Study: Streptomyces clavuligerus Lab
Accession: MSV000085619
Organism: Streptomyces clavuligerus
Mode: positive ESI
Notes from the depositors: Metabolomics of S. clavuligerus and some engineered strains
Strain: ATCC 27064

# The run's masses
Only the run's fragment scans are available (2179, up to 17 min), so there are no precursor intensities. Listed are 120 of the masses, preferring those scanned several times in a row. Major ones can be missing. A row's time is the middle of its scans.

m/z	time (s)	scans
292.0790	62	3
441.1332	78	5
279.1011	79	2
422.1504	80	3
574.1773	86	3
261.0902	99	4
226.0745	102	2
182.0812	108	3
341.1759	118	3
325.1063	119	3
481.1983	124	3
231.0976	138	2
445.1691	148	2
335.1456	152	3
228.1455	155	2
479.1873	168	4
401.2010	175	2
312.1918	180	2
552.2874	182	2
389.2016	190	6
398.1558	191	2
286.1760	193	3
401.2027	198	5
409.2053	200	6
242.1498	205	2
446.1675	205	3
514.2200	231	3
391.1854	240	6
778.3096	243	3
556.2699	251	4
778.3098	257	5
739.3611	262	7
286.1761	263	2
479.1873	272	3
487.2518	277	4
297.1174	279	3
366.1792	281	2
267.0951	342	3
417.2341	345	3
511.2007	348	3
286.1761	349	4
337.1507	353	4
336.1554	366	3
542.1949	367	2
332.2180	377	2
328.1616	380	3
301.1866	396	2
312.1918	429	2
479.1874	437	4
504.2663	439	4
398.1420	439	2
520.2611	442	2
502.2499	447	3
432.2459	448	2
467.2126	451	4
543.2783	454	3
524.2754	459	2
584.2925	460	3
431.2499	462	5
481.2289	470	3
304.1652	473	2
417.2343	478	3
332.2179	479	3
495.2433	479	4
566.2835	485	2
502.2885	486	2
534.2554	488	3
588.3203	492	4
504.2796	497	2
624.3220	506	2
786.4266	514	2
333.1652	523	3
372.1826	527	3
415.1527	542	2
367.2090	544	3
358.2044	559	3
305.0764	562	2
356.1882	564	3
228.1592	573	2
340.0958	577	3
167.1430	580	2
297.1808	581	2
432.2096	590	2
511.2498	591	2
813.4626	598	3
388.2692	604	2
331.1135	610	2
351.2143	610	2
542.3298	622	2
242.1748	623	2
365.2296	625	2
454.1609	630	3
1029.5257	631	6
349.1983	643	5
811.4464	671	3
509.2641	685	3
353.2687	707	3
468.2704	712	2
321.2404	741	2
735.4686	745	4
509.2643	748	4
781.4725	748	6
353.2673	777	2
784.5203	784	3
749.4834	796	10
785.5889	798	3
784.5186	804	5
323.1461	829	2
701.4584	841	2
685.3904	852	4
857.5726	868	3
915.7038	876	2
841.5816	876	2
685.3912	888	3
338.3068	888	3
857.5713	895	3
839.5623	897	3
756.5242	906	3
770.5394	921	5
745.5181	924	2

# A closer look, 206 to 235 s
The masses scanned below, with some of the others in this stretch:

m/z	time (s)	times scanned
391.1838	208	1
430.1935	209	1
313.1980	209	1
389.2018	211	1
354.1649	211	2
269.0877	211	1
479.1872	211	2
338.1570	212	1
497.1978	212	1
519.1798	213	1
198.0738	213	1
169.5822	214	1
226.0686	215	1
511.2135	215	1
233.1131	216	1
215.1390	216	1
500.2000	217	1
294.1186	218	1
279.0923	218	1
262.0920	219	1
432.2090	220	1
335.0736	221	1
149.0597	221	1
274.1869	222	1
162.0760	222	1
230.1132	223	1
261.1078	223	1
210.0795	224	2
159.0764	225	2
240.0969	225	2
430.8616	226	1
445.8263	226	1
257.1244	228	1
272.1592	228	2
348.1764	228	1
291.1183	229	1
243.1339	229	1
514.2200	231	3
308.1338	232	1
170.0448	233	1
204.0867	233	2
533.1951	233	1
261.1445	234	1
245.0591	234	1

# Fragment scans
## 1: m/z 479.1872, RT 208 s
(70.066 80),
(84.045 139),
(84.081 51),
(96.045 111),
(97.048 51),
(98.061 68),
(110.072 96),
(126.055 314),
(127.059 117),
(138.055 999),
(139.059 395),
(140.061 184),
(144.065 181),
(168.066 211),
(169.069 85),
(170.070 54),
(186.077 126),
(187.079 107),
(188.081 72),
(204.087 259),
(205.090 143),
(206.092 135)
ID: [M+H-H2O]+ of C19H32N2O13; probably (NAG)(NAM)-None, CC(=O)NC1C(OC2C(CO)OC(O)C(NC(C)=O)C2OC(C)C(=O)O)OC(CO)C(O)C1O or a near isomer. Class: Organooxygen compounds.
Assigned peaks: 70.066 C4H8N+; 84.045 C4H6NO+; 84.081 C5H10N+; 96.045 C5H6NO+; 98.061 C5H8NO+; 126.055 C6H8NO2+; 138.055 C7H8NO2+; 144.065 C6H10NO3+; 168.066 C8H10NO3+; 186.077 C8H12NO4+; 204.087 C8H14NO5+; 205.090 C15H11N+•
Structure candidates, most likely first: 0.14 (NAG)(NAM)-None, CC(=O)NC1C(OC2C(CO)OC(O)C(NC(C)=O)C2OC(C)C(=O)O)OC(CO)C(O)C1O as [M+H-H2O]+; 0.04 (NAG)(anNAM)-None, CC(=O)NC1C(OC2C3COC(O3)C(NC(C)=O)C2OC(C)C(=O)O)OC(CO)C(O)C1O as [M+H]+; 0.82 something else

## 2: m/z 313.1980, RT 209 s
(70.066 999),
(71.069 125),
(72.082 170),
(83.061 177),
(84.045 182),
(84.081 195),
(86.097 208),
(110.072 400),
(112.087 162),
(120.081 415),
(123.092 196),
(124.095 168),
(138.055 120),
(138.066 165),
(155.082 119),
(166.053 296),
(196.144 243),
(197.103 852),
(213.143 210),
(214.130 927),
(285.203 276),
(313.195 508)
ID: Precursor loses CO to 285.203. Fragments with one fitting formula: 138.066 C6H8N3O+, 112.087 C5H10N3+, 110.072 C5H8N3+, 86.097 C5H12N+, 84.081 C5H10N+, 84.045 C4H6NO+, 83.061 C4H7N2+.

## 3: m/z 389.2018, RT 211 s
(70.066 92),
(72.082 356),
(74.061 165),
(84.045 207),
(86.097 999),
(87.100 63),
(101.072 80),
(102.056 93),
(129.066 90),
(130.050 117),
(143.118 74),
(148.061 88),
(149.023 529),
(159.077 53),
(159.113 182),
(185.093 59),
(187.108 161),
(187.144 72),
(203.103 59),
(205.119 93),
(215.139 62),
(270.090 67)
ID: Fragments with one fitting formula: 159.113 C7H15N2O2+, 159.077 C6H11N2O3+, 148.061 C5H10NO4+, 143.118 C7H15N2O+, 130.050 C5H8NO3+, 129.066 C5H9N2O2+, 102.056 C4H8NO2+, 101.072 C4H9N2O+, 86.097 C5H12N+, 84.045 C4H6NO+.

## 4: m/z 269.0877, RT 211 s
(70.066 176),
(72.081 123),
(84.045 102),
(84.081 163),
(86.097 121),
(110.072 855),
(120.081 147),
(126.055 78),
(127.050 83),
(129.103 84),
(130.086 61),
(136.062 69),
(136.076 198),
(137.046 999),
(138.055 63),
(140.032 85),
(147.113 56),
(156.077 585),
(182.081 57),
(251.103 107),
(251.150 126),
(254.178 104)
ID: [M+H]+ of C10H12N4O5, probably Inosine, O=c1nc[nH]c2c1ncn2C1OC(CO)C(O)C1O. Class: Purine nucleosides.
Assigned peaks: 70.066 C4H8N+; 72.081 C4H10N+; 84.045 C4H6NO+; 84.081 C5H10N+; 110.072 C5H8N3+; 120.081 C8H10N+; 126.055 C6H8NO2+; 127.050 C5H7N2O2+; 136.076 C8H10NO+; 137.046 C5H5N4O+ (piece *n1cnc2c(=O)nc[nH]c21); 138.055 C7H8NO2+; 156.077 C6H10N3O2+; 182.081 C9H12NO3+ (loss of CHN3O2)
Structure candidates for C10H12N4O5 [M+H]+, most likely first: 0.74 Inosine, O=c1nc[nH]c2c1ncn2C1OC(CO)C(O)C1O; 0.04 Allopurinol riboside, OCC1OC(n2ncc3c(O)ncnc32)C(O)C1O; 0.22 something else

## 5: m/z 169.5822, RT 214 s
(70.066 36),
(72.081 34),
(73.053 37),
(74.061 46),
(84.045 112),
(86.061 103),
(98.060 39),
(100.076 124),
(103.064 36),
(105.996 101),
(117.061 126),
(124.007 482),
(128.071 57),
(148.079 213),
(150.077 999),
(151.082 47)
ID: Unassigned.

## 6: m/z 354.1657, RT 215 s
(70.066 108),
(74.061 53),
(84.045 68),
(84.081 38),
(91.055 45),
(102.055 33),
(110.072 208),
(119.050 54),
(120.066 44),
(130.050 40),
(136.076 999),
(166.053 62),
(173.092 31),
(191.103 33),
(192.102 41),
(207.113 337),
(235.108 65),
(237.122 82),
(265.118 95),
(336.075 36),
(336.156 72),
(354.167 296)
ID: Tentatively Tyr-Ala-Thr, CC(NC(=O)C(N)Cc1ccc(O)cc1)C(=O)NC(C(=O)O)C(C)O or a related isomer (C16H23N3O6, [M+H]+).
Assigned peaks: 70.066 C4H8N+; 74.061 C3H8NO+; 84.045 C4H6NO+; 91.055 C7H7+; 110.072 C5H8N3+; 119.050 C8H7O+; 120.066 C4H10NO3+; 130.050 C5H8NO3+; 136.076 C8H10NO+; 192.102 C11H14NO2+; 207.113 C11H15N2O2+; 235.108 C12H15N2O3+; 265.118 C13H17N2O4+ (loss of C3H7NO2); 336.156 C16H22N3O5+ (loss of H2O); 354.167 C16H24N3O6+ (precursor)

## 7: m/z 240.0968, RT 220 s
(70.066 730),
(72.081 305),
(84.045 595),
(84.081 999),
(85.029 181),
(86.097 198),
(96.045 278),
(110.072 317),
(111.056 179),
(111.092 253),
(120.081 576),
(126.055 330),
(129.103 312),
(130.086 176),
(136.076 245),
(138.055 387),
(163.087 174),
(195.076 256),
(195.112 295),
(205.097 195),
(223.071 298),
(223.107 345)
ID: Precursor loses NH3 to 223.071, CH3NO to 195.076, C5H7NO3 to 111.056. Fragments with one fitting formula: 138.055 C7H8NO2+, 136.076 C8H10NO+, 130.086 C6H12NO2+, 129.103 C6H13N2O+, 126.055 C6H8NO2+, 111.092 C6H11N2+, 111.056 C5H7N2O+, 110.072 C5H8N3+, 96.045 C5H6NO+, 86.097 C5H12N+, 85.029 C4H5O2+, 84.081 C5H10N+, 84.045 C4H6NO+, 72.081 C4H10N+.

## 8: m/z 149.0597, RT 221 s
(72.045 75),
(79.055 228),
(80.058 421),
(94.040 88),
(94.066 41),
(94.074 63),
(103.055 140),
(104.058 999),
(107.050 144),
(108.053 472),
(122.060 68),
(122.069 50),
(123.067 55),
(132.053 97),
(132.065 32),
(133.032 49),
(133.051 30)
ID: Likely formula C9H8O2 ([M+H]+, ion C9H9O2+). Some main peaks are unassigned, so the spectrum may be mixed.

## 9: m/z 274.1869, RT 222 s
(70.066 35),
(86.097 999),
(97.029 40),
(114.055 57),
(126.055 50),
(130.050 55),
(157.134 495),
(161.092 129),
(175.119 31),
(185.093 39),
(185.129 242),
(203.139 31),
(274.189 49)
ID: Fragments with one fitting formula: 161.092 C6H13N2O3+, 157.134 C8H17N2O+. Ranked ion formulas (unconfirmed): C11H24N5O3+ 0.36.

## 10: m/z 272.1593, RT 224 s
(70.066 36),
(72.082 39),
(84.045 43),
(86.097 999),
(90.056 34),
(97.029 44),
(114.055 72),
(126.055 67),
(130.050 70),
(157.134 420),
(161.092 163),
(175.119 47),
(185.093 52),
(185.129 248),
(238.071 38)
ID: Tentative composition C12H22N3O4+. This scan alone may not settle the call.
Assigned peaks: 84.045 C4H6NO+; 86.097 C5H12N+; 97.029 C5H5O2+; 114.055 C5H8NO2+; 126.055 C6H8NO2+; 130.050 C5H8NO3+; 157.134 C8H17N2O+; 161.092 C6H13N2O3+; 185.093 C8H13N2O3+ (loss of C4H9NO); 185.129 C9H17N2O2+ (loss of C3H5NO2)

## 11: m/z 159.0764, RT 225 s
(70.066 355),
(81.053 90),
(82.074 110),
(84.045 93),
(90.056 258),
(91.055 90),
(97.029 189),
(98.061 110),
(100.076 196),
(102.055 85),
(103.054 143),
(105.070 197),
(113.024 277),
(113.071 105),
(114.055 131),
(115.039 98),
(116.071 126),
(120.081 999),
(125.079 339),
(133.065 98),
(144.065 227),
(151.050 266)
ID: Tentative composition C6H11N2O3+.

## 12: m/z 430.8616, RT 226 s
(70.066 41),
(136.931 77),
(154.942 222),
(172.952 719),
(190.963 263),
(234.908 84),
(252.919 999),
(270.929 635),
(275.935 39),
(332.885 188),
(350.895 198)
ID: Likely inorganic or metal-containing ion.

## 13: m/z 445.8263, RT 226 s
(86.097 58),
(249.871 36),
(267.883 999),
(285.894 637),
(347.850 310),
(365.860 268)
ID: Likely inorganic or metal-containing ion.

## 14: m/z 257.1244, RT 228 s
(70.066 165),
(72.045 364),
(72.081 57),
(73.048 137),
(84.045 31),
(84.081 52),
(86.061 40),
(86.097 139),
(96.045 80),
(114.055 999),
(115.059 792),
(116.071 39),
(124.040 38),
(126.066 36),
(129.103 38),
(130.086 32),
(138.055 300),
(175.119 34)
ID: Tentative composition C10H17N4O4+.
Assigned peaks: 70.066 C4H8N+; 72.045 C3H6NO+; 72.081 C4H10N+; 84.081 C5H10N+; 86.097 C5H12N+; 96.045 C5H6NO+; 114.055 C5H8NO2+; 138.055 C7H8NO2+

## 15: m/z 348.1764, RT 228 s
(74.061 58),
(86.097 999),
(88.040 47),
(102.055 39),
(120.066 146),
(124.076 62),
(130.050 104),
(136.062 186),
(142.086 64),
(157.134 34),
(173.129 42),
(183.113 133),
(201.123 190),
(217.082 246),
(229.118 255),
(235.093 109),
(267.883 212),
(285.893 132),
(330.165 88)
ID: Tentatively Ile-Asp-Thr, CCC(C)C(N)C(=O)NC(CC(=O)O)C(=O)NC(C(=O)O)C(C)O or a related isomer (C14H25N3O7, [M+H]+). Class: Polypeptides.
Assigned peaks: 74.061 C3H8NO+; 86.097 C5H12N+; 88.040 C3H6NO2+; 120.066 C4H10NO3+; 124.076 C7H10NO+; 130.050 C5H8NO3+; 142.086 C7H12NO2+; 173.129 C8H17N2O2+; 183.113 C9H15N2O2+; 201.123 C9H17N2O3+; 217.082 C8H13N2O5+; 229.118 C10H17N2O4+; 235.093 C8H15N2O6+; 330.165 C14H24N3O6+ (loss of H2O)
Structure candidates for C14H25N3O7 [M+H]+, most likely first: 0.35 Ile-Asp-Thr, CCC(C)C(N)C(=O)NC(CC(=O)O)C(=O)NC(C(=O)O)C(C)O; 0.05 Leu-Asp-Thr, CC(C)CC(N)C(=O)NC(CC(=O)O)C(=O)NC(C(=O)O)C(C)O; 0.60 something else

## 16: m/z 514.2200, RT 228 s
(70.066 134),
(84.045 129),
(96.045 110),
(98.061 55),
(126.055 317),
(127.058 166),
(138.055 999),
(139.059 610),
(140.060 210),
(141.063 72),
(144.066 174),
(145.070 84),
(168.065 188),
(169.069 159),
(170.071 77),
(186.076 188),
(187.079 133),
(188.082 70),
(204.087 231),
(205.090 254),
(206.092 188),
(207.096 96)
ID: Fragments with one fitting formula: 168.065 C8H10NO3+, 144.066 C6H10NO3+, 138.055 C7H8NO2+, 126.055 C6H8NO2+, 96.045 C5H6NO+, 84.045 C4H6NO+.

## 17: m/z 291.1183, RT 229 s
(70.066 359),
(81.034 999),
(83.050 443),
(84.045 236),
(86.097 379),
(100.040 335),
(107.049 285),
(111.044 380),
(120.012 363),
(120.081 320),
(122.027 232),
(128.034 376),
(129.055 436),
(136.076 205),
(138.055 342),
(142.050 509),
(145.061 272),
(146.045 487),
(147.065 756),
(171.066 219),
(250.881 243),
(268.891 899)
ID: Precursor loses C6H10O4 to 145.061. Fragments with one fitting formula: 171.066 C8H11O4+, 146.045 C5H8NO4+, 145.061 C5H9N2O3+, 142.050 C6H8NO3+, 138.055 C7H8NO2+, 136.076 C8H10NO+, 129.055 C6H9O3+, 128.034 C5H6NO3+, 120.081 C8H10N+, 111.044 C6H7O2+, 107.049 C7H7O+, 100.040 C4H6NO2+, 86.097 C5H12N+, 84.045 C4H6NO+, 83.050 C5H7O+, 81.034 C5H5O+.

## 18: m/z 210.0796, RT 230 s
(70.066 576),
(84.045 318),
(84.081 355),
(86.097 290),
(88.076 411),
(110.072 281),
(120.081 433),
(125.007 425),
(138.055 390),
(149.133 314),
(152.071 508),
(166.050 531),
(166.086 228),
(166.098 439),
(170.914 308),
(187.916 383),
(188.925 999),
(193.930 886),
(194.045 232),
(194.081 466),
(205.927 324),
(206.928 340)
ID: Tentative composition C7H16NO4S+. The call may need more than this one scan. Some main peaks are unassigned, so the spectrum may be mixed.

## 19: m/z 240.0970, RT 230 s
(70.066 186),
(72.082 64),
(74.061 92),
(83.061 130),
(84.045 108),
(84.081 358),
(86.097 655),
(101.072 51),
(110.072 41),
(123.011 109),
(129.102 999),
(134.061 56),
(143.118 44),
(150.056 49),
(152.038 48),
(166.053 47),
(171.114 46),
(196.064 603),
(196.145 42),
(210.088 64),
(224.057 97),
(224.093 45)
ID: Fragments with one fitting formula: 129.102 C6H13N2O+, 86.097 C5H12N+, 84.081 C5H10N+, 83.061 C4H7N2+, 74.061 C3H8NO+.

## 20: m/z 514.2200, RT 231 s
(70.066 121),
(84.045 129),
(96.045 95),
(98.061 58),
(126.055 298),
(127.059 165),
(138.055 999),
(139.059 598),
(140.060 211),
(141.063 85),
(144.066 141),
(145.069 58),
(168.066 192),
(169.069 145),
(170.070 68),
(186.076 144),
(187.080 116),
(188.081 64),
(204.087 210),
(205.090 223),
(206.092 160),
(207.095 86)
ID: Fragments with one fitting formula: 168.066 C8H10NO3+, 144.066 C6H10NO3+, 138.055 C7H8NO2+, 126.055 C6H8NO2+, 98.061 C5H8NO+, 96.045 C5H6NO+, 84.045 C4H6NO+, 70.066 C4H8N+.

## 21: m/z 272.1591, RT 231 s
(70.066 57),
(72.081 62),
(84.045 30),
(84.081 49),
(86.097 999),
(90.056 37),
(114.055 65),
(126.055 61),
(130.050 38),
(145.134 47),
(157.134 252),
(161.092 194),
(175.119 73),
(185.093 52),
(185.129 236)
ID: Fragments with one fitting formula: 161.092 C6H13N2O3+, 157.134 C8H17N2O+, 126.055 C6H8NO2+, 114.055 C5H8NO2+, 86.097 C5H12N+.

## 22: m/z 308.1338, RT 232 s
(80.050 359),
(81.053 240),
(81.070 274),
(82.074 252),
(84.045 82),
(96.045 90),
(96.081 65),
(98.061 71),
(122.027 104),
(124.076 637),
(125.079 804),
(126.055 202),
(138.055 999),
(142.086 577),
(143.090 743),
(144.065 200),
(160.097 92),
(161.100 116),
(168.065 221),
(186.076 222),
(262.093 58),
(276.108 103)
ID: Likely formula C12H21NO8 ([M+H]+, ion C12H22NO8+).
Assigned peaks: 80.050 C5H6N+; 81.070 C6H9+; 84.045 C4H6NO+; 96.045 C5H6NO+; 96.081 C6H10N+; 98.061 C5H8NO+; 124.076 C7H10NO+; 126.055 C6H8NO2+; 138.055 C7H8NO2+; 142.086 C7H12NO2+; 144.065 C6H10NO3+; 160.097 C7H14NO3+; 168.065 C8H10NO3+; 186.076 C8H12NO4+; 262.093 C10H16NO7+ (loss of C2H6O); 276.108 C11H18NO7+ (loss of CH4O)

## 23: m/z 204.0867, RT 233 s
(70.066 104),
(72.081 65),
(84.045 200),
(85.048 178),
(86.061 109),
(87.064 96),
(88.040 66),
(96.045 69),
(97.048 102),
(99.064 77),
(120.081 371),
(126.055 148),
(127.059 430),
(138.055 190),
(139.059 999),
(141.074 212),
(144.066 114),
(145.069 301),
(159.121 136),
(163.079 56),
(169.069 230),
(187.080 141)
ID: Composition C8H14NO5+; not identified further. Some main peaks are unassigned, so the spectrum may be mixed.

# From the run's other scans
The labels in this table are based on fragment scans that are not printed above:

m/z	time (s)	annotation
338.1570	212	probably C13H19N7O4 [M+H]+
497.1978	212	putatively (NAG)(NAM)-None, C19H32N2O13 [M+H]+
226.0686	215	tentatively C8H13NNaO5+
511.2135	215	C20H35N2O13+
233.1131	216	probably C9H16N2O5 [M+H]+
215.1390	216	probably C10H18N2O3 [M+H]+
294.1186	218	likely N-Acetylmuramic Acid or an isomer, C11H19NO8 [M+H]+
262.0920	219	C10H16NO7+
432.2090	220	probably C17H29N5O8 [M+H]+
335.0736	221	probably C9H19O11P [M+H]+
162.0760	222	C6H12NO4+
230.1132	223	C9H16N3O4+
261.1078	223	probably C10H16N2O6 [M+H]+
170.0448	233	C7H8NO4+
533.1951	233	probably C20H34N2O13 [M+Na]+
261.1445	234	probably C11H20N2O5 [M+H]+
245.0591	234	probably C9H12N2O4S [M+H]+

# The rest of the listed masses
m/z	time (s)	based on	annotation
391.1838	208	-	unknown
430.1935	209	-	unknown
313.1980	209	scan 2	unknown
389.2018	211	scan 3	unknown
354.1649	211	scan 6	tentatively Tyr-Ala-Thr or an isomer, C16H23N3O6 [M+H]+
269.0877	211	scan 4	likely Inosine, C10H12N4O5 [M+H]+
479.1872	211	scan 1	likely (NAG)(NAM)-None or an isomer, C19H32N2O13 [M+H-H2O]+
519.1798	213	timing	probably [M+Na]+ of the molecule that gives 497.1978 (putatively (NAG)(NAM)-None)
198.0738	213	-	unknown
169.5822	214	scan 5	unknown
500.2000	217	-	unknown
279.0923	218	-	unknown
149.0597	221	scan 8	probably C9H8O2 [M+H]+ (the spectrum may be mixed)
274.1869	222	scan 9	unknown
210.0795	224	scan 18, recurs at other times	tentatively C7H16NO4S+ (the spectrum may be mixed) (perhaps background, or a peak's tail)
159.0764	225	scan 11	tentatively C6H11N2O3+
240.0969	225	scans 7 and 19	unknown
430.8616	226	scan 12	probably an inorganic or metal-containing ion
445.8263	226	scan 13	probably an inorganic or metal-containing ion
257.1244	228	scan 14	tentatively C10H17N4O4+
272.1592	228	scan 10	tentatively C12H22N3O4+
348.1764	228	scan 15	tentatively Ile-Asp-Thr or an isomer, C14H25N3O7 [M+H]+
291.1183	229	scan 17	unknown
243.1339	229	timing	probably [M+H-H2O]+ of the molecule that gives 261.1445 (C11H20N2O5)
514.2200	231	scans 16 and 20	unknown
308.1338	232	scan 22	probably C12H21NO8 [M+H]+
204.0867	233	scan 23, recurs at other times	probably C8H14NO5+ (the spectrum may be mixed) (perhaps background, or a peak's tail)

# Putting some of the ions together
- At 212 s, 2 masses probably come from one molecule, putatively (NAG)(NAM)-None (C19H32N2O13): 497.1978 [M+H]+ and 519.1798 [M+Na]+.
- At 234 s, 2 masses probably come from one molecule, C11H20N2O5: 261.1445 [M+H]+ and 243.1339 [M+H-H2O]+.